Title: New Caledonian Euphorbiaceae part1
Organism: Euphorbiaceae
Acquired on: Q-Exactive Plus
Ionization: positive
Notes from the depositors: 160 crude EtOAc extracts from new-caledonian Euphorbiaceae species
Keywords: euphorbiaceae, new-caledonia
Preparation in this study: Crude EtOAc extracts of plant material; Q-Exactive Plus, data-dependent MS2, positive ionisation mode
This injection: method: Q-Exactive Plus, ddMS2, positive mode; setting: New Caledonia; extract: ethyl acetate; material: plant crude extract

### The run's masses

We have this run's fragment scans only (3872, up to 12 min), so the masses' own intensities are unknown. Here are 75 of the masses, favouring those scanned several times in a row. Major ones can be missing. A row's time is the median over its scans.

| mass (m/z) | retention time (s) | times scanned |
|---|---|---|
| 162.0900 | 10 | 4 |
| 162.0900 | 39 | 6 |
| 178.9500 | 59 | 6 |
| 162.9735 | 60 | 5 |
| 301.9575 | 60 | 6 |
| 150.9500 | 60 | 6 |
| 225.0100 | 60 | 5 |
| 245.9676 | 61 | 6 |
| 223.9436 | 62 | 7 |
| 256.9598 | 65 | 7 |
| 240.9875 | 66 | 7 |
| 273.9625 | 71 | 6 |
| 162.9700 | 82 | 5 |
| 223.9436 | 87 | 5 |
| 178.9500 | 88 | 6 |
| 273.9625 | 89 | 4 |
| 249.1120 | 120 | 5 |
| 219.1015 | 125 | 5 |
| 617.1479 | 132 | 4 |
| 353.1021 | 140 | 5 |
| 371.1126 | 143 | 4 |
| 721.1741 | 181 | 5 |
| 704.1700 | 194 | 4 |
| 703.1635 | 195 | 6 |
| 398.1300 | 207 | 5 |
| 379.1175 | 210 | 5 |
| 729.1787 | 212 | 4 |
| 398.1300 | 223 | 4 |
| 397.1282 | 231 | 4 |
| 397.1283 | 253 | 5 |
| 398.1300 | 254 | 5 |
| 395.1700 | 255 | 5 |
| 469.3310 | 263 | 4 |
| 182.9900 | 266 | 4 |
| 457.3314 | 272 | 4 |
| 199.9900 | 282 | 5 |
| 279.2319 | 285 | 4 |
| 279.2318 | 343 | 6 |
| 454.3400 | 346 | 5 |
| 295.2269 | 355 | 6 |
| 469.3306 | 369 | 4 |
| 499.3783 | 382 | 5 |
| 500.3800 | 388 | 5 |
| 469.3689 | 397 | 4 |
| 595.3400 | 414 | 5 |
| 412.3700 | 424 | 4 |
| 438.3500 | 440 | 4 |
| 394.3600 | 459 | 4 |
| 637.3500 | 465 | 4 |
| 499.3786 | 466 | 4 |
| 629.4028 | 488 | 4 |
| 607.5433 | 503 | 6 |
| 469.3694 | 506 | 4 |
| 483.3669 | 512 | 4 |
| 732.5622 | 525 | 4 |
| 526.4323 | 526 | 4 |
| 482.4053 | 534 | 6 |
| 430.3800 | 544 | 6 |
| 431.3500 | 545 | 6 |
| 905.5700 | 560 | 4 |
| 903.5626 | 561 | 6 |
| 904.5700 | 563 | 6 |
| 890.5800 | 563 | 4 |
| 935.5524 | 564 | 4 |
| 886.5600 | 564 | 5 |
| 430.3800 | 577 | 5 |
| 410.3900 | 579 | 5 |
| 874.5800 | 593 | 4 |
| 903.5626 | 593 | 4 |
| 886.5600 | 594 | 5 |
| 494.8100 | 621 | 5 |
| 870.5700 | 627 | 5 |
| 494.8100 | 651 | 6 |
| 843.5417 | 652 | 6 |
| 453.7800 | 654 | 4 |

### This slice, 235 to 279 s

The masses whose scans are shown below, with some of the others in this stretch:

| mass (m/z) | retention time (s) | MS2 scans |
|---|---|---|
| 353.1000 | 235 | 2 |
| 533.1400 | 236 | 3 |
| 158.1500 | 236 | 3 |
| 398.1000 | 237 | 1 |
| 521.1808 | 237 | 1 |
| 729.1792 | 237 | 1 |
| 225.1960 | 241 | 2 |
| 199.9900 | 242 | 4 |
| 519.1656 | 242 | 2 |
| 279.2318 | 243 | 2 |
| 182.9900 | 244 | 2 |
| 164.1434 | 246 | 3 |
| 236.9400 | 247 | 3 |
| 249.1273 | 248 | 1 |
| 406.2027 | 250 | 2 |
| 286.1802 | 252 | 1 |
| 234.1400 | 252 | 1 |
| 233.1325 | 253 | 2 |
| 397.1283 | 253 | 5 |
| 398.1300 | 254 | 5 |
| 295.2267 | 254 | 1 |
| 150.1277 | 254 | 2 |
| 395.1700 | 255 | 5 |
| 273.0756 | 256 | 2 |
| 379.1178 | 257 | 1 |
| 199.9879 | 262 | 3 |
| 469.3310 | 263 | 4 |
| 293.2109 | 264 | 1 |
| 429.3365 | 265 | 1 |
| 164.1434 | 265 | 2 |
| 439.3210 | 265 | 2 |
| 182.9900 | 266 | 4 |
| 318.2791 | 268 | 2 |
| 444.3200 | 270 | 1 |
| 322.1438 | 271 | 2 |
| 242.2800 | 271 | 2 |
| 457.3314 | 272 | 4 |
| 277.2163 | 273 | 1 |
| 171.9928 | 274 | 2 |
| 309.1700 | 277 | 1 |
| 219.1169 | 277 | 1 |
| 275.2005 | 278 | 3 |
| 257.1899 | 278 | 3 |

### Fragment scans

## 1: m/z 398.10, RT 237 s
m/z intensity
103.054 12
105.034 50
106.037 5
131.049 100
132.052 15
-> Small ions: 103.054 C8H7+. No formula scored well. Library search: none.

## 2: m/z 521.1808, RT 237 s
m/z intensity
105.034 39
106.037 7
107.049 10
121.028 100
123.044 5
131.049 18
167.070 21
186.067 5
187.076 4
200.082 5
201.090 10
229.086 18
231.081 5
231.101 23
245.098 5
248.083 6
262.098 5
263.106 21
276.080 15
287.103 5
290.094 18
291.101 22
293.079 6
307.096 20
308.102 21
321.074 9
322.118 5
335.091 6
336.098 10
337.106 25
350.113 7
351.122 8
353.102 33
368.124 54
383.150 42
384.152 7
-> Small ions: 123.044 C7H7O2+, 107.049 C7H7O+. No formula scored well. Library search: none.

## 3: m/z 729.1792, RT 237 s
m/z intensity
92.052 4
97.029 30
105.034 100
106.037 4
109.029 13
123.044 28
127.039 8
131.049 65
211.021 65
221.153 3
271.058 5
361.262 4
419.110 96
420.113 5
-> Small ions: 127.039 C6H7O3+, 123.044 C7H7O2+, 109.029 C6H5O2+, 97.029 C5H5O2+. No formula scored well. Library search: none.

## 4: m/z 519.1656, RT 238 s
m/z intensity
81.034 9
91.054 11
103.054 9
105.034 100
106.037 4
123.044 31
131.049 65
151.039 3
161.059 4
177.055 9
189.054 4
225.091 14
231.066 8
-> Small ions: 123.044 C7H7O2+, 103.054 C8H7+, 91.054 C7H7+, 81.034 C5H5O+. No formula scored well. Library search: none.

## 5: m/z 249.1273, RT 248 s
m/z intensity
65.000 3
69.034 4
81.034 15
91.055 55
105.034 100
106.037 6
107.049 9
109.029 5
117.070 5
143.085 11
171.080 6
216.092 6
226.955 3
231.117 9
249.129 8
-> Small ions: 143.085 C11H11+, 117.070 C9H9+, 91.055 C7H7+, 81.034 C5H5O+. Possible markers: 91.055 (benzyl or tropylium). No formula scored well. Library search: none.

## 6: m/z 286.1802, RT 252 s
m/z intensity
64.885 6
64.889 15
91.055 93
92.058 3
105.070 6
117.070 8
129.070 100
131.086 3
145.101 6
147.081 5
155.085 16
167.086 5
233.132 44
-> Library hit: 3,6-diphenylcyclohexane-1,2-diol; C18H20O2; [M+NH4]+; OC1C(c2ccccc2)CCC(c2ccccc2)C1O. Compound class: Organic oxygen compounds / Organooxygen compounds.
Assigned peaks:
- 233.132 = C18H17+ loss of 2 H2O + NH3
- 167.086 = C13H11+
- 155.085 = C12H11+
- 147.081 = C10H11O+
- 145.101 = C11H13+
- 131.086 = C10H11+
- 129.070 = C10H9+
- 117.070 = C9H9+
- 105.070 = C8H9+
- 91.055 = C7H7+ benzyl/tropylium

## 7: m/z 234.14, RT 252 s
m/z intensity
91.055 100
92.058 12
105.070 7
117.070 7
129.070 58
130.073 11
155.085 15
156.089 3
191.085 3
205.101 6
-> Small ions: 155.085 C12H11+. No formula scored well. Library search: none.

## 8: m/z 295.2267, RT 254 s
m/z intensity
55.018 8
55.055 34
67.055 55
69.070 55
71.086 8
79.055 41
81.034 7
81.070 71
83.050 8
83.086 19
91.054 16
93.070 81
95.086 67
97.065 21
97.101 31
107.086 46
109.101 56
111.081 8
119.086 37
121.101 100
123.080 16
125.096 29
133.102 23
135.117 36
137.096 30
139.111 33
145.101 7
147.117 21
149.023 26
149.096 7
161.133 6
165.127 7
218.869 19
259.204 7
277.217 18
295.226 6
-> C18H30O3, [M+H]+: FA 18:3;O or an isomer (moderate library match). Class: fatty acid.
Assigned peaks:
- 295.226 = C18H31O3+ (precursor)
- 277.217 = C18H29O2+ loss of H2O
- 165.127 = C11H17O+
- 161.133 = C12H17+
- 147.117 = C11H15+
- 145.101 = C11H13+
- 137.096 = C9H13O+
- 133.102 = C10H13+
- 125.096 = C8H13O+
- 123.080 = C8H11O+
- 119.086 = C9H11+
- 109.101 = C8H13+
- 107.086 = C8H11+
- 97.101 = C7H13+
- 97.065 = C6H9O+
- 95.086 = C7H11+
- 93.070 = C7H9+
- 91.054 = C7H7+
- 83.086 = C6H11+
- 83.050 = C5H7O+
- 81.070 = C6H9+
- 81.034 = C5H5O+
- 79.055 = C6H7+
- 71.086 = C5H11+
- 69.070 = C5H9+
- 67.055 = C5H7+
- 55.055 = C4H7+

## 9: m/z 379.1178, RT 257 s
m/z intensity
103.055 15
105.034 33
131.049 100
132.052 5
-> Small ions: 103.055 C8H7+. No formula scored well. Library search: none.

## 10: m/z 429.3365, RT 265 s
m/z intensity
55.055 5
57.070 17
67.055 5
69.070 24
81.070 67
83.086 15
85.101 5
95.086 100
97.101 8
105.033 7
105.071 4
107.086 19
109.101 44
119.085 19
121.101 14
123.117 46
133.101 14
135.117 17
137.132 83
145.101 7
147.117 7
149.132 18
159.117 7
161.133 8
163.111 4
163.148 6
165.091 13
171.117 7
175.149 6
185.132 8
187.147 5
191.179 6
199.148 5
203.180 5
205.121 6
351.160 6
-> Formula C28H44O3, ion [M+H]+. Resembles Ergosterol peroxide (CC(C)C(C)C=CC(C)C1CCC2C1(C)CCC1C23C=CC2(CC(O)CCC12C)OO3) but not peak for peak; possibly an isomer. Class: Lipids and lipid-like molecules / Steroids and steroid derivatives.
Assigned peaks:
- 199.148 = C15H19+
- 175.149 = C13H19+
- 171.117 = C13H15+
- 163.148 = C12H19+
- 161.133 = C12H17+
- 159.117 = C12H15+
- 149.132 = C11H17+
- 147.117 = C11H15+
- 145.101 = C11H13+
- 137.132 = C10H17+
- 133.101 = C10H13+
- 123.117 = C9H15+
- 119.085 = C9H11+
- 109.101 = C8H13+
- 107.086 = C8H11+
- 105.071 = C8H9+
- 97.101 = C7H13+
- 95.086 = C7H11+
- 83.086 = C6H11+
- 81.070 = C6H9+
- 69.070 = C5H9+
- 67.055 = C5H7+
- 57.070 = C4H9+
- 55.055 = C4H7+

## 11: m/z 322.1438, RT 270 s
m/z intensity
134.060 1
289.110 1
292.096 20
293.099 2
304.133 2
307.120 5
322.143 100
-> C20H19NO3, seen as [M+H]+. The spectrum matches Acronine, c1c2c(c3c(c1OC)c(=O)c1ccccc1n3C)C=CC(C)(C)O2 (MSI level 2). Belongs to Organoheterocyclic compounds > Quinolines and derivatives.
Assigned peaks:
- 322.143 = C20H20NO3+ (precursor)
- 307.120 = C19H17NO3+•
- 304.133 = C20H18NO2+ loss of H2O
- 292.096 = C18H14NO3+ loss of C2H6
- 134.060 = C8H8NO+

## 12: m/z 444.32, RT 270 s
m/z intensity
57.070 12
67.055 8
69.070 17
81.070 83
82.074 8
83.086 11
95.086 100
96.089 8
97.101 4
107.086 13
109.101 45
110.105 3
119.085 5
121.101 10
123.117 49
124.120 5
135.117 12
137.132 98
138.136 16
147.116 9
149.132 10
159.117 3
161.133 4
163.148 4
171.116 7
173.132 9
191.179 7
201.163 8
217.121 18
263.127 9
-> Small ions: 171.116 C13H15+, 137.132 C10H17+, 123.117 C9H15+, 109.101 C8H13+, 107.086 C8H11+, 95.086 C7H11+, 83.086 C6H11+, 81.070 C6H9+, 69.070 C5H9+, 67.055 C5H7+, 57.070 C4H9+. No formula scored well. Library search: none.

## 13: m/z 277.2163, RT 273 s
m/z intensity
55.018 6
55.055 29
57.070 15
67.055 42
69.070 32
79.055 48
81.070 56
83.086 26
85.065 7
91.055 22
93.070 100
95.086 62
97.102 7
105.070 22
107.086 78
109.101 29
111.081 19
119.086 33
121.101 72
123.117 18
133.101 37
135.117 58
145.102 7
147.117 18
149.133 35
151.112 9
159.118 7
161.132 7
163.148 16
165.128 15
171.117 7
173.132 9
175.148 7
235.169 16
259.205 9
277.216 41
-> FA 18:3;O, C18H30O3, [M+H-H2O]+ (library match). (fatty acid).
Assigned peaks:
- 277.216 = C18H29O2+ (precursor)
- 235.169 = C15H23O2+ loss of C3H6
- 175.148 = C13H19+
- 165.128 = C11H17O+
- 163.148 = C12H19+
- 161.132 = C12H17+
- 159.118 = C12H15+
- 149.133 = C11H17+
- 147.117 = C11H15+
- 145.102 = C11H13+
- 133.101 = C10H13+
- 123.117 = C9H15+
- 119.086 = C9H11+
- 111.081 = C7H11O+
- 109.101 = C8H13+
- 107.086 = C8H11+
- 105.070 = C8H9+
- 97.102 = C7H13+
- 95.086 = C7H11+
- 93.070 = C7H9+
- 91.055 = C7H7+
- 85.065 = C5H9O+
- 83.086 = C6H11+
- 81.070 = C6H9+
- 79.055 = C6H7+
- 69.070 = C5H9+
- 67.055 = C5H7+
- 57.070 = C4H9+
- 55.055 = C4H7+
- 55.018 = C3H3O+

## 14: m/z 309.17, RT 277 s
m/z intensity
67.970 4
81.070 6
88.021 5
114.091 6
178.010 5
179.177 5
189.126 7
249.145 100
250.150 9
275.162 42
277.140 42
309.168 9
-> Small ions: 114.091 C6H12NO+, 81.070 C6H9+. No formula scored well. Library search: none.

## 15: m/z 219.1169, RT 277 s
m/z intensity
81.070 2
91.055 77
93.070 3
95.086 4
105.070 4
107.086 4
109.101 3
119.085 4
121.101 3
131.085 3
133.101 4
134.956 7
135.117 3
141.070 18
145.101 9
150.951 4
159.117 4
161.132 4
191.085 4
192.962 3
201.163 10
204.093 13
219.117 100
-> Small ions: 141.070 C11H9+. No formula scored well. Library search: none.

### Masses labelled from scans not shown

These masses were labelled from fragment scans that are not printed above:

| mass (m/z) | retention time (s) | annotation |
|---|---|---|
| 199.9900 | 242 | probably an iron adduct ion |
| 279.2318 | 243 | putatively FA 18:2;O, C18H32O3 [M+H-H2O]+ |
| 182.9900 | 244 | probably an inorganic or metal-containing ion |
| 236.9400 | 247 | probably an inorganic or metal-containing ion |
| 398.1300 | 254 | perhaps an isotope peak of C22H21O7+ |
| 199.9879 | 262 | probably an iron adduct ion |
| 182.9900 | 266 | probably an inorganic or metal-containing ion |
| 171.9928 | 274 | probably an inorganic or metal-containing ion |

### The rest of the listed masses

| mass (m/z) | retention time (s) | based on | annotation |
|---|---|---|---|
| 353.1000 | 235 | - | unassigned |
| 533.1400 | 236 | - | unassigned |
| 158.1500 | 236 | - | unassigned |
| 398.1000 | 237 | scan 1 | unassigned |
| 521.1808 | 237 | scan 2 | unassigned |
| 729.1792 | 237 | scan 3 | unassigned |
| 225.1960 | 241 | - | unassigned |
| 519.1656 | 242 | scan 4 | unassigned |
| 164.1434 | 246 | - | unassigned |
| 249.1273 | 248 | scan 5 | unassigned |
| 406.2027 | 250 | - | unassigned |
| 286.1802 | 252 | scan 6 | putatively 3,6-diphenylcyclohexane-1,2-diol, C18H20O2 [M+NH4]+ |
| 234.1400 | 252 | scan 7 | unassigned |
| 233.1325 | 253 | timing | probably [M+H-2H2O]+ of the molecule that gives 286.1802 (putatively 3,6-diphenylcyclohexane-1,2-diol) |
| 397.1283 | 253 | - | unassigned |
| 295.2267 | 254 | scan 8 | tentatively FA 18:3;O or an isomer, C18H30O3 [M+H]+ |
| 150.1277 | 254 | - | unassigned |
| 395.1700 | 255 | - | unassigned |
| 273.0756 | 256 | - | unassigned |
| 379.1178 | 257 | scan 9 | unassigned |
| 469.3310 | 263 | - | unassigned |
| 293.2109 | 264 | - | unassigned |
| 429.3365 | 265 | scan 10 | tentatively Ergosterol peroxide or an isomer, C28H44O3 [M+H]+ |
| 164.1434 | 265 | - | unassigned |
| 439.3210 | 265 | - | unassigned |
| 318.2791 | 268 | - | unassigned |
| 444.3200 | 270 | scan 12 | unassigned |
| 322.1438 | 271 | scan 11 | putatively Acronine, C20H19NO3 [M+H]+ |
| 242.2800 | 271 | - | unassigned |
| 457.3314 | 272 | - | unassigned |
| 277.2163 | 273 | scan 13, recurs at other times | putatively FA 18:3;O, C18H30O3 [M+H-H2O]+ (perhaps background, or a peak's tail) |
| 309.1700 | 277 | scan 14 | unassigned |
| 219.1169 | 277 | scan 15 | unassigned |
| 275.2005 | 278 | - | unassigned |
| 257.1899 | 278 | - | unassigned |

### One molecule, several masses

- At 252 s, 2 masses probably come from one molecule, putatively 3,6-diphenylcyclohexane-1,2-diol (C18H20O2): 286.1802 [M+NH4]+ and 233.1325 [M+H-2H2O]+.